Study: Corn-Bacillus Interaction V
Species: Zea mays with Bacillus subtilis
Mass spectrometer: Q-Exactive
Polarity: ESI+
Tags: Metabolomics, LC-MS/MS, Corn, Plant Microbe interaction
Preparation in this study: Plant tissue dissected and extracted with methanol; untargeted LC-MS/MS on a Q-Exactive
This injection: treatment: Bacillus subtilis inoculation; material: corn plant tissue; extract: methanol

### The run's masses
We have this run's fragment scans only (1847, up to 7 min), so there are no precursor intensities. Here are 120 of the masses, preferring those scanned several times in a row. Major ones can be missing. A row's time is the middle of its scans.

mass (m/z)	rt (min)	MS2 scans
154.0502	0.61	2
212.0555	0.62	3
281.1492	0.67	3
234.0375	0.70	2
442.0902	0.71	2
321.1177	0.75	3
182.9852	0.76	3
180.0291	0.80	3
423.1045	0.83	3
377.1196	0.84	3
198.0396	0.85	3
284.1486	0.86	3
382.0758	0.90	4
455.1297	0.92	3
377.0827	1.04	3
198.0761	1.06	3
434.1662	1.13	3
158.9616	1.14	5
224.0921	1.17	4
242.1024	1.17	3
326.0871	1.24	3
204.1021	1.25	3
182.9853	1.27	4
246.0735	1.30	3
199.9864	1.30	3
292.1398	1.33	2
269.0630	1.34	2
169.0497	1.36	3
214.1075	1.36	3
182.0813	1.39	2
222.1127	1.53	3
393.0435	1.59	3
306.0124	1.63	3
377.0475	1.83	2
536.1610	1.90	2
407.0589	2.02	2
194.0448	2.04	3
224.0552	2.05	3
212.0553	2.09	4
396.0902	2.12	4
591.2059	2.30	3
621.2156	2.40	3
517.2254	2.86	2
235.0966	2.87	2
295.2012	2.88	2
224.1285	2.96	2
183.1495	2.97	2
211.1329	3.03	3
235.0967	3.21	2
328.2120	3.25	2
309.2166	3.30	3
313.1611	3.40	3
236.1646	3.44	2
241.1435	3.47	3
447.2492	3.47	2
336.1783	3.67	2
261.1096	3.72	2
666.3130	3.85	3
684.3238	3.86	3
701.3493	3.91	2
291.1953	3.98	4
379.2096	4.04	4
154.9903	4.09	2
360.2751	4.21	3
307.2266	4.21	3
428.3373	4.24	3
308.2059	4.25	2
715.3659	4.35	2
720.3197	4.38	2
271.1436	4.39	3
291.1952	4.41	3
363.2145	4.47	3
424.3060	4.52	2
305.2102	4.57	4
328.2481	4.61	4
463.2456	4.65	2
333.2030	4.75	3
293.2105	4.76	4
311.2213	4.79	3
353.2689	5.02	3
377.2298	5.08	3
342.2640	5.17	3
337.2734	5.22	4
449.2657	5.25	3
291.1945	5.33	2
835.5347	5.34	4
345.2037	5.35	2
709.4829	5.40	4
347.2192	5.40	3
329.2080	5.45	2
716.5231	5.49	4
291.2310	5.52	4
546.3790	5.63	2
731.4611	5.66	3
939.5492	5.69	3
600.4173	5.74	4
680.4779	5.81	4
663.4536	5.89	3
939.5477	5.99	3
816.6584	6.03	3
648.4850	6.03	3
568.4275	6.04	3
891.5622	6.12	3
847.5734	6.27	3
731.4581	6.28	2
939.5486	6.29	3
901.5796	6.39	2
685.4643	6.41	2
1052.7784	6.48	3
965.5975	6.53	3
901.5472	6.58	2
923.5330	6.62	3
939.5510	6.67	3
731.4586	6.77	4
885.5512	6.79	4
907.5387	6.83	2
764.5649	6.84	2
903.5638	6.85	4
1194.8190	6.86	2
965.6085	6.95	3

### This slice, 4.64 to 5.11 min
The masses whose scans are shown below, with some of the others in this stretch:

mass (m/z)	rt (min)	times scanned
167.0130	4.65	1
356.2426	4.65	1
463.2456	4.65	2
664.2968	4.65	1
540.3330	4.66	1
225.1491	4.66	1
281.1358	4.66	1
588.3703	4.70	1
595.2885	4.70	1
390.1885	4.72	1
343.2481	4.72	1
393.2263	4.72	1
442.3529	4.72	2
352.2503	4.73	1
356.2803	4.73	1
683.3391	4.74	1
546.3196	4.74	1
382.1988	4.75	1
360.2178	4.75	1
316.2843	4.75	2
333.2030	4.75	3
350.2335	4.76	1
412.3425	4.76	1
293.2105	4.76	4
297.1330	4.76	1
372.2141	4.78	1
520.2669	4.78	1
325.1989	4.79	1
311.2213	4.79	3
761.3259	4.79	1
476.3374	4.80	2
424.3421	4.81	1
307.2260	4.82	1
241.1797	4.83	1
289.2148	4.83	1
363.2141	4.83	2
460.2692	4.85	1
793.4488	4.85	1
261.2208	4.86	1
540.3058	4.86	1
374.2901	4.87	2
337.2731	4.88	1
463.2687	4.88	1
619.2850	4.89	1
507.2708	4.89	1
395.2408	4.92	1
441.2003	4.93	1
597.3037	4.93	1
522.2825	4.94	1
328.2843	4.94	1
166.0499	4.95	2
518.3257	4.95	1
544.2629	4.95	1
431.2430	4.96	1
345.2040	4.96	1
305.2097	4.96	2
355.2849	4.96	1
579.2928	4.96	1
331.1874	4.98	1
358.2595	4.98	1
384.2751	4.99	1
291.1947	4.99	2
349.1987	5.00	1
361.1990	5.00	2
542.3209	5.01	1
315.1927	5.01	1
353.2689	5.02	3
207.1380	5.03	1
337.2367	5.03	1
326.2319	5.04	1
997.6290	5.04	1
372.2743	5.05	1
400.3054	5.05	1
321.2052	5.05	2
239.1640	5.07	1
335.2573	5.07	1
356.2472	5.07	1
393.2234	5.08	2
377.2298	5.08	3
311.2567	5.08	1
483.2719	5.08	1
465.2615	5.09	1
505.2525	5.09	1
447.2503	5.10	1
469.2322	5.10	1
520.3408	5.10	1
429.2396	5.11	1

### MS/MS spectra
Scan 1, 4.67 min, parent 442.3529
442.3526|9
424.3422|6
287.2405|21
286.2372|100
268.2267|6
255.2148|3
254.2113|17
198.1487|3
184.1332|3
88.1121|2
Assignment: Best ion formula, uncertain: C25H48NO5+. (p = 0.69).
Peak formulas, by exact mass:
m/z 442.3526 C25H48NO5+ (precursor)
m/z 424.3422 C25H46NO4+ (H2O lost)
m/z 286.2372 C16H32NO3+
m/z 268.2267 C16H30NO2+
m/z 254.2113 C15H28NO2+

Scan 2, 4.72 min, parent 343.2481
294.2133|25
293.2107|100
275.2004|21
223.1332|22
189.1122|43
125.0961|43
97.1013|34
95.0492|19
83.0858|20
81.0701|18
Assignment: A weak lead: FA 18:2;O3 methyl ester, C19H34O5, [M+H]+. (p = 0.51).
Peak formulas, by exact mass:
m/z 293.2107 C18H29O3+
m/z 275.2004 C18H27O2+
m/z 189.1122 C9H17O4+
m/z 125.0961 C8H13O+
m/z 97.1013 C7H13+
m/z 95.0492 C6H7O+
m/z 83.0858 C6H11+
m/z 81.0701 C6H9+

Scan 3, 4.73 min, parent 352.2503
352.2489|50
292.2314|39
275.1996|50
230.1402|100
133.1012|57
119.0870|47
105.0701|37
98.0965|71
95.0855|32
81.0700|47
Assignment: The ion is C20H34NO4+.

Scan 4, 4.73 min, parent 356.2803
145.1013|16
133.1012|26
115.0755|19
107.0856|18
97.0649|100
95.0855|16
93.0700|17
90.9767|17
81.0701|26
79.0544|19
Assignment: Best ion formula, uncertain: C20H38NO4+. (p = 0.72).
Peak formulas, by exact mass:
m/z 145.1013 C11H13+
m/z 133.1012 C10H13+
m/z 115.0755 C6H11O2+
m/z 107.0856 C8H11+
m/z 97.0649 C6H9O+
m/z 95.0855 C7H11+
m/z 93.0700 C7H9+
m/z 81.0701 C6H9+
m/z 79.0544 C6H7+

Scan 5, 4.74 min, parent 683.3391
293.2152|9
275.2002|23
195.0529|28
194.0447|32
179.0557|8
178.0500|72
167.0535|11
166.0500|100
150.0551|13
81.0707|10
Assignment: Low-mass fragments fit 81.0707 C6H9+.

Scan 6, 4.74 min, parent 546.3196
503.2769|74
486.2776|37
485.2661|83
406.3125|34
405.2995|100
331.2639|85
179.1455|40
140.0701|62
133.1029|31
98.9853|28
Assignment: Ion C27H49NO8P+, likely [M+H]+ of C27H48NO8P; structure open. (p = 0.96). Likely class: Glycerophospholipids.
Peak formulas, by exact mass:
m/z 503.2769 C25H44O8P+ (C2H5N lost)
m/z 485.2661 C25H42O7P+ (C2H7NO lost)
m/z 405.2995 C25H41O4+
m/z 331.2639 C22H35O2+
m/z 140.0701 C7H10NO2+

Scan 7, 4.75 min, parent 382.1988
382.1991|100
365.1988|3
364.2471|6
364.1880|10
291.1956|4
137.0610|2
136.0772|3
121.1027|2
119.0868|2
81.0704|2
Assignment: Best ion formula, uncertain: C21H29NNaO4+.

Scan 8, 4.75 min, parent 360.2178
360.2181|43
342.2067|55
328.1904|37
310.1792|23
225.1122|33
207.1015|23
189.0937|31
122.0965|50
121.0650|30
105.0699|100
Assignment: Best ion formula, uncertain: C21H30NO4+. A better scan would help confirm this. (p = 0.87).
Peak formulas, by exact mass:
m/z 360.2181 C21H30NO4+ (precursor)
m/z 342.2067 C21H28NO3+ (H2O lost)
m/z 328.1904 C20H26NO3+ (CH4O lost)
m/z 310.1792 C20H24NO2+
m/z 225.1122 C12H17O4+
m/z 207.1015 C12H15O3+
m/z 122.0965 C8H12N+
m/z 121.0650 C8H9O+
m/z 105.0699 C8H9+

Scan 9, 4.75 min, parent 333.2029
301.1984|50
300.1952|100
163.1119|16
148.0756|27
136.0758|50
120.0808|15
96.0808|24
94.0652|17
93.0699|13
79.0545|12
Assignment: Low-mass fragments fit 120.0808 C8H10N+, 96.0808 C6H10N+, 94.0652 C6H8N+, 93.0699 C7H9+, 79.0545 C6H7+.

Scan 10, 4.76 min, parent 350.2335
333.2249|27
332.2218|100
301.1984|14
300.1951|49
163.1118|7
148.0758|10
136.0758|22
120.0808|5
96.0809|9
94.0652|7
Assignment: The ion is C20H32NO4+. (p = 1.00).
Peak formulas, by exact mass:
m/z 332.2218 C20H30NO3+ (H2O lost)
m/z 300.1951 C19H26NO2+
m/z 163.1118 C11H15O+
m/z 148.0758 C9H10NO+
m/z 136.0758 C8H10NO+
m/z 120.0808 C8H10N+
m/z 96.0809 C6H10N+
m/z 94.0652 C6H8N+

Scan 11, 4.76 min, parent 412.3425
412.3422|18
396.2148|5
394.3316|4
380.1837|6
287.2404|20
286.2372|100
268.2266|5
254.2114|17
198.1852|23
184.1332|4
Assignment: Best ion formula, uncertain: C24H46NO4+. (p = 0.83).
Peak formulas, by exact mass:
m/z 412.3422 C24H46NO4+ (precursor)
m/z 286.2372 C16H32NO3+
m/z 268.2266 C16H30NO2+
m/z 254.2114 C15H28NO2+
m/z 198.1852 C12H24NO+
m/z 184.1332 C10H18NO2+

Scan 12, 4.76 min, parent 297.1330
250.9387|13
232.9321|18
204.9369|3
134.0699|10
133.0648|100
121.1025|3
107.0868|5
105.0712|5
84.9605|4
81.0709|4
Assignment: Ion C15H21O6+, likely [M+H]+ of C15H20O6; structure open. (p = 0.86).
Peak formulas, by exact mass:
m/z 133.0648 C9H9O+

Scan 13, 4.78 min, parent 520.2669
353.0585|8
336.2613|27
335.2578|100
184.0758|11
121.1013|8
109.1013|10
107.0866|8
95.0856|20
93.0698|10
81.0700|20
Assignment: Ion C24H43NO9P+, likely [M+H]+ of C24H42NO9P; structure open. (p = 0.98). Likely class: Glycerophospholipids.
Peak formulas, by exact mass:
m/z 335.2578 C21H35O3+
m/z 184.0758 C12H10NO+
m/z 121.1013 C9H13+
m/z 109.1013 C8H13+
m/z 95.0856 C7H11+
m/z 93.0698 C7H9+
m/z 81.0700 C6H9+

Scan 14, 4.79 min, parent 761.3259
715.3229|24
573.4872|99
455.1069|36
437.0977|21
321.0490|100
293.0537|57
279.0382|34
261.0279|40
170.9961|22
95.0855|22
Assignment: Losses from the precursor: CH2O2 to 715.3229. Low-mass fragments fit 95.0855 C7H11+.

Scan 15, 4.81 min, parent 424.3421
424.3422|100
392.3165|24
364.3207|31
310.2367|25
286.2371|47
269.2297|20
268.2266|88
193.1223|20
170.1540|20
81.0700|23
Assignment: The ion is C25H46NO4+. (p = 0.95).
Peak formulas, by exact mass:
m/z 424.3422 C25H46NO4+ (precursor)
m/z 392.3165 C24H42NO3+ (CH4O lost)
m/z 364.3207 C23H42NO2+ (C2H4O2 lost)
m/z 310.2367 C18H32NO3+
m/z 286.2371 C16H32NO3+
m/z 268.2266 C16H30NO2+
m/z 193.1223 C12H17O2+
m/z 170.1540 C10H20NO+
m/z 81.0700 C6H9+

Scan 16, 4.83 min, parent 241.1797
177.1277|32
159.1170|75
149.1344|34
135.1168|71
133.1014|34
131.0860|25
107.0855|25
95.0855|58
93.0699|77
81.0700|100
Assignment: A weak lead: FA 12:2;O ethyl ester, C14H24O3, [M+H]+. (p = 0.56).
Peak formulas, by exact mass:
m/z 177.1277 C12H17O+
m/z 159.1170 C12H15+
m/z 135.1168 C10H15+
m/z 131.0860 C10H11+
m/z 107.0855 C8H11+
m/z 95.0855 C7H11+
m/z 93.0699 C7H9+
m/z 81.0700 C6H9+

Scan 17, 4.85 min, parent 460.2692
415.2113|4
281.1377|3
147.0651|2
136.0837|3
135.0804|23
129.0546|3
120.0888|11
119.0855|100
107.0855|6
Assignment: Ion C26H38NO6+, likely [M+NH4]+ of C26H34O6; structure open. A better scan would help confirm this. (p = 0.74).
Peak formulas, by exact mass:
m/z 415.2113 C24H31O6+ (C2H7N lost)
m/z 135.0804 C9H11O+
m/z 119.0855 C9H11+
m/z 107.0855 C8H11+

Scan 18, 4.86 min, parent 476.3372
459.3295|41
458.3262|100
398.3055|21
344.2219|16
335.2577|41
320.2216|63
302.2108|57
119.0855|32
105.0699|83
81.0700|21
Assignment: The ion is C28H46NO5+. (p = 0.95).
Peak formulas, by exact mass:
m/z 458.3262 C28H44NO4+ (H2O lost)
m/z 398.3055 C26H40NO2+ (C2H6O3 lost)
m/z 344.2219 C21H30NO3+
m/z 335.2577 C21H35O3+
m/z 320.2216 C19H30NO3+
m/z 302.2108 C19H28NO2+
m/z 119.0855 C9H11+
m/z 105.0699 C8H9+
m/z 81.0700 C6H9+

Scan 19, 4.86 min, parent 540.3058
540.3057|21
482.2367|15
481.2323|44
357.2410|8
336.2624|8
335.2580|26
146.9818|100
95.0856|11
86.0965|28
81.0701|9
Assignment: A weak lead: LPC 18:3, C26H48NO7P, [M+Na]+. (p = 0.63).
Peak formulas, by exact mass:
m/z 540.3057 C26H48NNaO7P+ (precursor)
m/z 481.2323 C23H39NaO7P+ (C3H9N lost)
m/z 335.2580 C21H35O3+
m/z 146.9818 C2H5NaO4P+
m/z 95.0856 C7H11+
m/z 86.0965 C5H12N+
m/z 81.0701 C6H9+

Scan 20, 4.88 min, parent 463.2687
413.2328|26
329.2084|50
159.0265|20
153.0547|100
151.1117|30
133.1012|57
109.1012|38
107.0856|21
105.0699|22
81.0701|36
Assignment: Best ion formula, uncertain: C26H39O7+. (p = 0.61).
Peak formulas, by exact mass:
m/z 413.2328 C25H33O5+
m/z 153.0547 C8H9O3+
m/z 151.1117 C10H15O+
m/z 133.1012 C10H13+
m/z 109.1012 C8H13+
m/z 107.0856 C8H11+
m/z 105.0699 C8H9+
m/z 81.0701 C6H9+

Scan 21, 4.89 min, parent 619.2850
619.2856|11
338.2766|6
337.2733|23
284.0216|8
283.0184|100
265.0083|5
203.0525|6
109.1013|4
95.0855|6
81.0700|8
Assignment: Lipid LPI 18:2 (C27H49O12P, [M+Na]+); chains and positions are not fixed. (p = 0.92).
Peak formulas, by exact mass:
m/z 619.2856 C27H49NaO12P+ (precursor)
m/z 283.0184 C6H13NaO9P+
m/z 265.0083 C6H11NaO8P+
m/z 203.0525 C6H12NaO6+
m/z 95.0855 C7H11+
m/z 81.0700 C6H9+

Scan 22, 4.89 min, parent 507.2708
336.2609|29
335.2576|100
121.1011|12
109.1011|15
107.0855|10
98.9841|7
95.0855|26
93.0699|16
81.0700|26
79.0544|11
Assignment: Likely the lipid LPG 18:3 (C24H43O9P, [M+H]+). (p = 0.74).
Peak formulas, by exact mass:
m/z 335.2576 C21H35O3+
m/z 121.1011 C9H13+
m/z 109.1011 C8H13+
m/z 107.0855 C8H11+
m/z 98.9841 H4O4P+
m/z 95.0855 C7H11+
m/z 93.0699 C7H9+
m/z 81.0700 C6H9+
m/z 79.0544 C6H7+

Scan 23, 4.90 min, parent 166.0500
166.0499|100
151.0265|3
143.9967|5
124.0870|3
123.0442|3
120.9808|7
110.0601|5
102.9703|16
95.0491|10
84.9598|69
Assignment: Likely calcium adduct ion: CaC2H12N3O3+. (p = 0.59)

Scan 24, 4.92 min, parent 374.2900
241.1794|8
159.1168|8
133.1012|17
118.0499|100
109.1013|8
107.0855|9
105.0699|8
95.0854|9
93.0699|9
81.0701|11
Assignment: The ion is C20H40NO5+. A better scan would help confirm this. (p = 0.94).
Peak formulas, by exact mass:
m/z 241.1794 C14H25O3+
m/z 159.1168 C12H15+
m/z 133.1012 C10H13+
m/z 109.1013 C8H13+
m/z 107.0855 C8H11+
m/z 105.0699 C8H9+
m/z 95.0854 C7H11+
m/z 93.0699 C7H9+
m/z 81.0701 C6H9+

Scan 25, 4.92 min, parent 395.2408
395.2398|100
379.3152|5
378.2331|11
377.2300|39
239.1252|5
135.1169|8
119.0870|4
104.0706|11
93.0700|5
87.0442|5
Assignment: Ion C20H36NaO6+, likely [M+Na]+ of C20H36O6; structure open. (p = 0.76).
Peak formulas, by exact mass:
m/z 395.2398 C20H36NaO6+ (precursor)
m/z 377.2300 C20H34NaO5+ (H2O lost)
m/z 239.1252 C11H20NaO4+
m/z 135.1169 C10H15+
m/z 93.0700 C7H9+
m/z 87.0442 C4H7O2+

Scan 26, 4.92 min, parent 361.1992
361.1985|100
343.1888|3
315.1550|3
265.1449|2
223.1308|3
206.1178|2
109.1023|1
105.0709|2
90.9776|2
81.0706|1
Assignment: Ion C19H30NaO5+, likely [M+Na]+ of C19H30O5; structure open. (p = 0.83).
Peak formulas, by exact mass:
m/z 361.1985 C19H30NaO5+ (precursor)
m/z 343.1888 C19H28NaO4+ (H2O lost)
m/z 315.1550 C17H24NaO4+ (C2H6O lost)
m/z 265.1449 C15H21O4+ (C4H9NaO lost)
m/z 223.1308 C11H20NaO3+
m/z 105.0709 C8H9+
m/z 81.0706 C6H9+

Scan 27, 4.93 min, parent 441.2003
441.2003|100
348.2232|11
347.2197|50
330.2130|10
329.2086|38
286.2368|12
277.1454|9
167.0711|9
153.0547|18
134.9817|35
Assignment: Low-mass fragments fit 167.0711 C9H11O3+.

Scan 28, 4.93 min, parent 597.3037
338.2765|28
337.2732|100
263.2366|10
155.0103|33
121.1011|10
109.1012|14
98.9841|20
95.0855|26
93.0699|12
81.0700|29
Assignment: Comes out with scan 21, and together they fit one molecule, C27H49O12P, as [M+Na]+ there and [M+H]+ here. A weak lead: LPI 18:2, C27H49O12P, [M+H]+. (p = 0.65).
Peak formulas, by exact mass:
m/z 337.2732 C21H37O3+
m/z 263.2366 C18H31O+
m/z 155.0103 C3H8O5P+
m/z 121.1011 C9H13+
m/z 109.1012 C8H13+
m/z 98.9841 H4O4P+
m/z 95.0855 C7H11+
m/z 93.0699 C7H9+
m/z 81.0700 C6H9+

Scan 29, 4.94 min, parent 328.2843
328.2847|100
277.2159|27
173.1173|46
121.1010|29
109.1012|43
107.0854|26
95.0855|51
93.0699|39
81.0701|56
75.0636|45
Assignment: The ion is C19H38NO3+. A better scan would help confirm this. (p = 0.97).
Peak formulas, by exact mass:
m/z 328.2847 C19H38NO3+ (precursor)
m/z 173.1173 C9H17O3+
m/z 121.1010 C9H13+
m/z 109.1012 C8H13+
m/z 107.0854 C8H11+
m/z 95.0855 C7H11+
m/z 93.0699 C7H9+
m/z 81.0701 C6H9+

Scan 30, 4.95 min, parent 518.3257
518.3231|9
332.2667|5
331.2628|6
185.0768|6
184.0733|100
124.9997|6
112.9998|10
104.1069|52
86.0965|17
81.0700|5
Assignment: Elutes with scan 19, and together they fit one molecule, C26H48NO7P, as [M+Na]+ there and [M+H]+ here. Level 3: LPC 18:3 | C26H48NO7P | [M+H]+.
Peak formulas, by exact mass:
m/z 518.3231 C26H49NO7P+ (precursor)
m/z 331.2628 C22H35O2+
m/z 184.0733 C5H15NO4P+
m/z 124.9997 C2H6O4P+
m/z 112.9998 CH6O4P+
m/z 104.1069 C5H14NO+
m/z 86.0965 C5H12N+
m/z 81.0700 C6H9+

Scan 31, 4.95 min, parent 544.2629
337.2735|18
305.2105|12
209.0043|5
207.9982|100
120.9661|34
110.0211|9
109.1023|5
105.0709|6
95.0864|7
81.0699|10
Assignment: Likely the lipid LPS 18:2 (C24H44NO9P, [M+Na]+). (p = 0.75).
Peak formulas, by exact mass:
m/z 337.2735 C21H37O3+
m/z 207.9982 C3H8NNaO6P+
m/z 110.0211 C3H5NNaO2+
m/z 95.0864 C7H11+
m/z 81.0699 C6H9+

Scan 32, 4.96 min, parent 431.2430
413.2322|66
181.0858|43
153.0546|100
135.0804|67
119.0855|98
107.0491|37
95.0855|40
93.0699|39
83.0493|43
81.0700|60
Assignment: The ion is C25H35O6+. (p = 1.00).
Peak formulas, by exact mass:
m/z 413.2322 C25H33O5+ (H2O lost)
m/z 181.0858 C10H13O3+
m/z 153.0546 C8H9O3+
m/z 135.0804 C9H11O+
m/z 119.0855 C9H11+
m/z 107.0491 C7H7O+
m/z 95.0855 C7H11+
m/z 93.0699 C7H9+
m/z 83.0493 C5H7O+
m/z 81.0700 C6H9+

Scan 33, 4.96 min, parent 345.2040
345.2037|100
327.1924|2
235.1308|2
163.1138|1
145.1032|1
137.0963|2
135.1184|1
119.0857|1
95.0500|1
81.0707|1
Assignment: Ion C19H30NaO4+, likely [M+Na]+ of C19H30O4; structure open. (p = 0.80).
Peak formulas, by exact mass:
m/z 345.2037 C19H30NaO4+ (precursor)
m/z 327.1924 C19H28NaO3+ (H2O lost)
m/z 235.1308 C12H20NaO3+
m/z 137.0963 C9H13O+
m/z 119.0857 C9H11+
m/z 95.0500 C6H7O+
m/z 81.0707 C6H9+

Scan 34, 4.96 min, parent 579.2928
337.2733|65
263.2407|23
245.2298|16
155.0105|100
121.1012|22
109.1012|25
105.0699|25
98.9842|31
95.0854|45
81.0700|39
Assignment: Best ion formula, uncertain: C27H48O11P+. (p = 0.81). Likely class: Glycerophospholipids.
Peak formulas, by exact mass:
m/z 337.2733 C21H37O3+
m/z 155.0105 C3H8O5P+
m/z 121.1012 C9H13+
m/z 109.1012 C8H13+
m/z 105.0699 C8H9+
m/z 98.9842 H4O4P+
m/z 95.0854 C7H11+
m/z 81.0700 C6H9+

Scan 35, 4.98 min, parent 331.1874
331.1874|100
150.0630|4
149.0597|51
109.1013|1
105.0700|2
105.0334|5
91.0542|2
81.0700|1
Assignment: Tentatively 2-(2-heptoxyethoxy)ethyl benzoate, CCCCCCCOCCOCCOC(=O)c1ccccc1 (C18H28O4, [M+Na]+). (p = 0.56).
Ranked candidates for C18H28O4 [M+Na]+:
0.56 2-(2-heptoxyethoxy)ethyl benzoate, CCCCCCCOCCOCCOC(=O)c1ccccc1
0.44 not listed
Peak formulas, by exact mass:
m/z 331.1874 C18H28NaO4+ (precursor)
m/z 149.0597 C9H9O2+
m/z 105.0334 C7H5O+
m/z 91.0542 C7H7+

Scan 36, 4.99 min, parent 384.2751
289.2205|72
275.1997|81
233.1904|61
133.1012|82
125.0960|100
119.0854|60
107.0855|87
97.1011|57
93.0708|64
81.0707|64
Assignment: Best ion formula, uncertain: C21H38NO5+. (p = 0.87).
Peak formulas, by exact mass:
m/z 275.1997 C18H27O2+
m/z 233.1904 C16H25O+
m/z 133.1012 C10H13+
m/z 125.0960 C8H13O+
m/z 119.0854 C9H11+
m/z 107.0855 C8H11+
m/z 97.1011 C7H13+
m/z 93.0708 C7H9+
m/z 81.0707 C6H9+

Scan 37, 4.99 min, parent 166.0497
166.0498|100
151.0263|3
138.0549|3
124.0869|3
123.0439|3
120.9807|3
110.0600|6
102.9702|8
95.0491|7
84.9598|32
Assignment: Likely calcium adduct ion: CaC2H12N3O3+. (p = 0.59)

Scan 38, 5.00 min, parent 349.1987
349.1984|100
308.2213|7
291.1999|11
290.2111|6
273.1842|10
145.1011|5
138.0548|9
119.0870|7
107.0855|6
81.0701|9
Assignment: Ion C18H30NaO5+, likely [M+Na]+ of C18H30O5; structure open.

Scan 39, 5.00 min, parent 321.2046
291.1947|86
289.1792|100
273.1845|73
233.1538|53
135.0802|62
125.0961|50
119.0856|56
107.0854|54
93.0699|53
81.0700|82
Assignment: Losses from the precursor: CH2O to 291.1947, CH4O to 289.1792. Low-mass fragments fit 119.0856 C9H11+, 107.0854 C8H11+, 93.0699 C7H9+, 81.0700 C6H9+. Candidate ion formulas, none certain: C19H29O4+, score 0.47. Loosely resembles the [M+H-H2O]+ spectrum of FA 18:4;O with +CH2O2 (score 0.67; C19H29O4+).

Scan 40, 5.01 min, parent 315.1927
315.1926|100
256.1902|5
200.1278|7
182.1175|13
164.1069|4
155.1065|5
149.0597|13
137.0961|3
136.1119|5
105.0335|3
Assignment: Best ion formula, uncertain: C18H28NaO3+.

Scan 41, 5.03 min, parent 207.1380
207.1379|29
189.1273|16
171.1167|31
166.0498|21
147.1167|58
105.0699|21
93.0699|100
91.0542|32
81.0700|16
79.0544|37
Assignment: The ion is C13H19O2+. (p = 1.00).
Peak formulas, by exact mass:
m/z 207.1379 C13H19O2+ (precursor)
m/z 189.1273 C13H17O+ (H2O lost)
m/z 171.1167 C13H15+ (2 H2O lost)
m/z 147.1167 C11H15+ (C2H4O2 lost)
m/z 105.0699 C8H9+
m/z 93.0699 C7H9+
m/z 91.0542 C7H7+
m/z 81.0700 C6H9+
m/z 79.0544 C6H7+

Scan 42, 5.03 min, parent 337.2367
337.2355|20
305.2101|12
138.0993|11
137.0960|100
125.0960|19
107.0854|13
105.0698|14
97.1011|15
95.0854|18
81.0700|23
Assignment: The ion is C20H33O4+. (p = 1.00).
Peak formulas, by exact mass:
m/z 337.2355 C20H33O4+ (precursor)
m/z 305.2101 C19H29O3+ (CH4O lost)
m/z 137.0960 C9H13O+
m/z 125.0960 C8H13O+
m/z 107.0854 C8H11+
m/z 105.0698 C8H9+
m/z 97.1011 C7H13+
m/z 95.0854 C7H11+
m/z 81.0700 C6H9+

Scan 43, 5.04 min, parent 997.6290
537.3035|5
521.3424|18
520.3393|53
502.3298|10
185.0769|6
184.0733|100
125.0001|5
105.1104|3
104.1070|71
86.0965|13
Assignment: Low-mass fragments fit 104.1070 C5H14NO+, 86.0965 C5H12N+.

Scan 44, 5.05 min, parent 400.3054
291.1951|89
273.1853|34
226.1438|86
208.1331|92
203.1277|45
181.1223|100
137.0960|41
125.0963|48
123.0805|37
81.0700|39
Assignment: Best ion formula, uncertain: C22H42NO5+. (p = 0.88).
Peak formulas, by exact mass:
m/z 226.1438 C12H20NO3+
m/z 208.1331 C12H18NO2+
m/z 203.1277 C10H19O4+
m/z 181.1223 C11H17O2+
m/z 137.0960 C9H13O+
m/z 125.0963 C8H13O+
m/z 123.0805 C8H11O+
m/z 81.0700 C6H9+

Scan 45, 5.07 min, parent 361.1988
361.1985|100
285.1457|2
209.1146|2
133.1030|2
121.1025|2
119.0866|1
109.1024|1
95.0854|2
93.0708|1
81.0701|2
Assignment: Ion C19H30NaO5+, likely [M+Na]+ of C19H30O5; structure open. (p = 0.76).
Peak formulas, by exact mass:
m/z 361.1985 C19H30NaO5+ (precursor)
m/z 285.1457 C16H22NaO3+ (C3H8O2 lost)
m/z 209.1146 C10H18NaO3+
m/z 95.0854 C7H11+
m/z 93.0708 C7H9+
m/z 81.0701 C6H9+

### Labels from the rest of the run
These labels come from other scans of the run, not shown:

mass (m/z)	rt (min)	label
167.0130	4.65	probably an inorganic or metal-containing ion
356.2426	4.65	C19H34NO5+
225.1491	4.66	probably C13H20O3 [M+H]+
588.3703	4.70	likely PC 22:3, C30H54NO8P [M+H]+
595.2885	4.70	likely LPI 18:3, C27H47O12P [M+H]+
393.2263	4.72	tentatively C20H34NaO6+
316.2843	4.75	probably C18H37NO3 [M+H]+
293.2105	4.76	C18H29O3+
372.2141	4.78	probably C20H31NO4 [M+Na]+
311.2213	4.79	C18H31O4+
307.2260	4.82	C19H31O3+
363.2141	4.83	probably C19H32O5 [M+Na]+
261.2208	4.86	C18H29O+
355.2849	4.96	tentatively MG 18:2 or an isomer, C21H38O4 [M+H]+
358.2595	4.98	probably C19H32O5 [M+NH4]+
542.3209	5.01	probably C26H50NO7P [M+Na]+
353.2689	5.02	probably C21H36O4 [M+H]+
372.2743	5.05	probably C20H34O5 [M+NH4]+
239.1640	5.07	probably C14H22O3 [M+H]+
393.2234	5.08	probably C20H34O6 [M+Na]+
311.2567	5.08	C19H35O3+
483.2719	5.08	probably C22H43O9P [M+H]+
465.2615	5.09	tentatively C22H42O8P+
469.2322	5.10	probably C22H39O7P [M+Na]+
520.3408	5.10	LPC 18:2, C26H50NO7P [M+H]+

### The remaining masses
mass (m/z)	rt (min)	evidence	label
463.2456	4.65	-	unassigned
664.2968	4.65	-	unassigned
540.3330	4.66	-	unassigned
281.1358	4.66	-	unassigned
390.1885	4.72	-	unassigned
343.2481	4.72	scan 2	tentatively FA 18:2;O3 methyl ester, C19H34O5 [M+H]+
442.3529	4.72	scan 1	tentatively C25H48NO5+
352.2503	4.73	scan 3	probably C20H34NO4+
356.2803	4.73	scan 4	tentatively C20H38NO4+
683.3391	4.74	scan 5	unassigned
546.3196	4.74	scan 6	probably C27H48NO8P [M+H]+
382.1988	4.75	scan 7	tentatively C21H29NNaO4+
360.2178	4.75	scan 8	tentatively C21H30NO4+
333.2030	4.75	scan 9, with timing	probably [M+H-NH3]+ of the molecule that gives 372.2141 (C20H31NO4)
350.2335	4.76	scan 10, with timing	probably [M+H]+ of the molecule that gives 372.2141 (C20H31NO4)
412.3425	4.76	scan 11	tentatively C24H46NO4+
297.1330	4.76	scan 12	probably C15H20O6 [M+H]+
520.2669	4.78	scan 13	probably C24H42NO9P [M+H]+
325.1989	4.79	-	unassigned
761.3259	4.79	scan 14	unassigned
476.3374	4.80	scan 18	C28H46NO5+
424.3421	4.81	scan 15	C25H46NO4+
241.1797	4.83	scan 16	tentatively FA 12:2;O ethyl ester, C14H24O3 [M+H]+
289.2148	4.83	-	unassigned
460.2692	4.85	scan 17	probably C26H34O6 [M+NH4]+
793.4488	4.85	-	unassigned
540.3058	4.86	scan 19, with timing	probably [M+Na]+ of the molecule that gives 518.3257 (LPC 18:3)
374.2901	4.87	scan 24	probably C20H40NO5+
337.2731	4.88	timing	probably [M+H-H2O]+ of the molecule that gives 355.2849 (tentatively MG 18:2 or an isomer)
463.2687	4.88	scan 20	tentatively C26H39O7+
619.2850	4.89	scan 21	LPI 18:2, C27H49O12P [M+Na]+
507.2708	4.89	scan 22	likely LPG 18:3, C24H43O9P [M+H]+
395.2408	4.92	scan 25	probably C20H36O6 [M+Na]+
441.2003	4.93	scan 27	unassigned
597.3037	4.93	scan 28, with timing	probably [M+H]+ of the molecule that gives 619.2850 (LPI 18:2)
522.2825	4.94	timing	probably [M+H]+ of the molecule that gives 544.2629 (likely LPS 18:2)
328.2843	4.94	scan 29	probably C19H38NO3+
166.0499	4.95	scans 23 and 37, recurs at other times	probably a calcium adduct ion (perhaps background, or a peak's tail)
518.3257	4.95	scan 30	LPC 18:3, C26H48NO7P [M+H]+
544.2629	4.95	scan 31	likely LPS 18:2, C24H44NO9P [M+Na]+
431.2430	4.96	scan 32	C25H35O6+
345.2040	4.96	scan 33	probably C19H30O4 [M+Na]+
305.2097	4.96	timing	probably [M+H-2H2O]+ of the molecule that gives 358.2595 (C19H32O5)
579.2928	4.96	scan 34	tentatively C27H48O11P+
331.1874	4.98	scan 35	tentatively 2-(2-heptoxyethoxy)ethyl benzoate, C18H28O4 [M+Na]+, usually a lab contaminant
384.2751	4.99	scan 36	tentatively C21H38NO5+
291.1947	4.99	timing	probably [M+H-2H2O]+ of the molecule that gives 349.1987 (C18H30O5)
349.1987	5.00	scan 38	probably C18H30O5 [M+Na]+
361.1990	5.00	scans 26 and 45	probably C19H30O5 [M+Na]+
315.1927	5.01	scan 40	tentatively C18H28NaO3+
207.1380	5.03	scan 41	C13H19O2+
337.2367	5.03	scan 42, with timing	probably [M+H-H2O]+ of the molecule that gives 372.2743 (C20H34O5)
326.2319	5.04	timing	probably [M+NH4]+ of the molecule that gives 331.1874 (tentatively 2-(2-heptoxyethoxy)ethyl benzoate), usually a lab contaminant
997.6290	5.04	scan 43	unassigned
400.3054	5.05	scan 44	tentatively C22H42NO5+
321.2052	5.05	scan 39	unassigned
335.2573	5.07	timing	probably [M+H-H2O]+ of the molecule that gives 353.2689 (C21H36O4)
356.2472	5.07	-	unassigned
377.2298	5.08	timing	probably [M+Na]+ of the molecule that gives 372.2743 (C20H34O5)
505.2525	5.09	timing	probably [M+Na]+ of the molecule that gives 483.2719 (C22H43O9P)
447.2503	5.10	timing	probably [M+H]+ of the molecule that gives 469.2322 (C22H39O7P)
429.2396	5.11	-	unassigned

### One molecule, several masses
- At 4.78 min, 3 masses probably come from one molecule, C20H31NO4: 372.2141 [M+Na]+, 350.2335 [M+H]+ and 333.2030 [M+H-NH3]+.
- At 4.89 min, 2 masses probably come from one molecule, LPI 18:2 (C27H49O12P): 619.2850 [M+Na]+ and 597.3037 [M+H]+.
- At 4.95 min, 2 masses probably come from one molecule, LPC 18:3 (C26H48NO7P): 518.3257 [M+H]+ and 540.3058 [M+Na]+.
- At 4.95 min, 2 masses probably come from one molecule, likely LPS 18:2 (C24H44NO9P): 544.2629 [M+Na]+ and 522.2825 [M+H]+.
- At 4.96 min, 2 masses probably come from one molecule, tentatively MG 18:2 or an isomer (C21H38O4): 355.2849 [M+H]+ and 337.2731 [M+H-H2O]+.
- At 4.98 min, 2 masses probably come from one molecule, tentatively 2-(2-heptoxyethoxy)ethyl benzoate (C18H28O4), usually a lab contaminant: 331.1874 [M+Na]+ and 326.2319 [M+NH4]+.
- At 4.98 min, 2 masses probably come from one molecule, C19H32O5: 358.2595 [M+NH4]+ and 305.2097 [M+H-2H2O]+.
- At 5.00 min, 2 masses probably come from one molecule, C18H30O5: 349.1987 [M+Na]+ and 291.1947 [M+H-2H2O]+.
- At 5.02 min, 2 masses probably come from one molecule, C21H36O4: 353.2689 [M+H]+ and 335.2573 [M+H-H2O]+.
- At 5.05 min, 3 masses probably come from one molecule, C20H34O5: 372.2743 [M+NH4]+, 377.2298 [M+Na]+ and 337.2367 [M+H-H2O]+.
- At 5.08 min, 2 masses probably come from one molecule, C22H43O9P: 483.2719 [M+H]+ and 505.2525 [M+Na]+.
- At 5.10 min, 2 masses probably come from one molecule, C22H39O7P: 469.2322 [M+Na]+ and 447.2503 [M+H]+.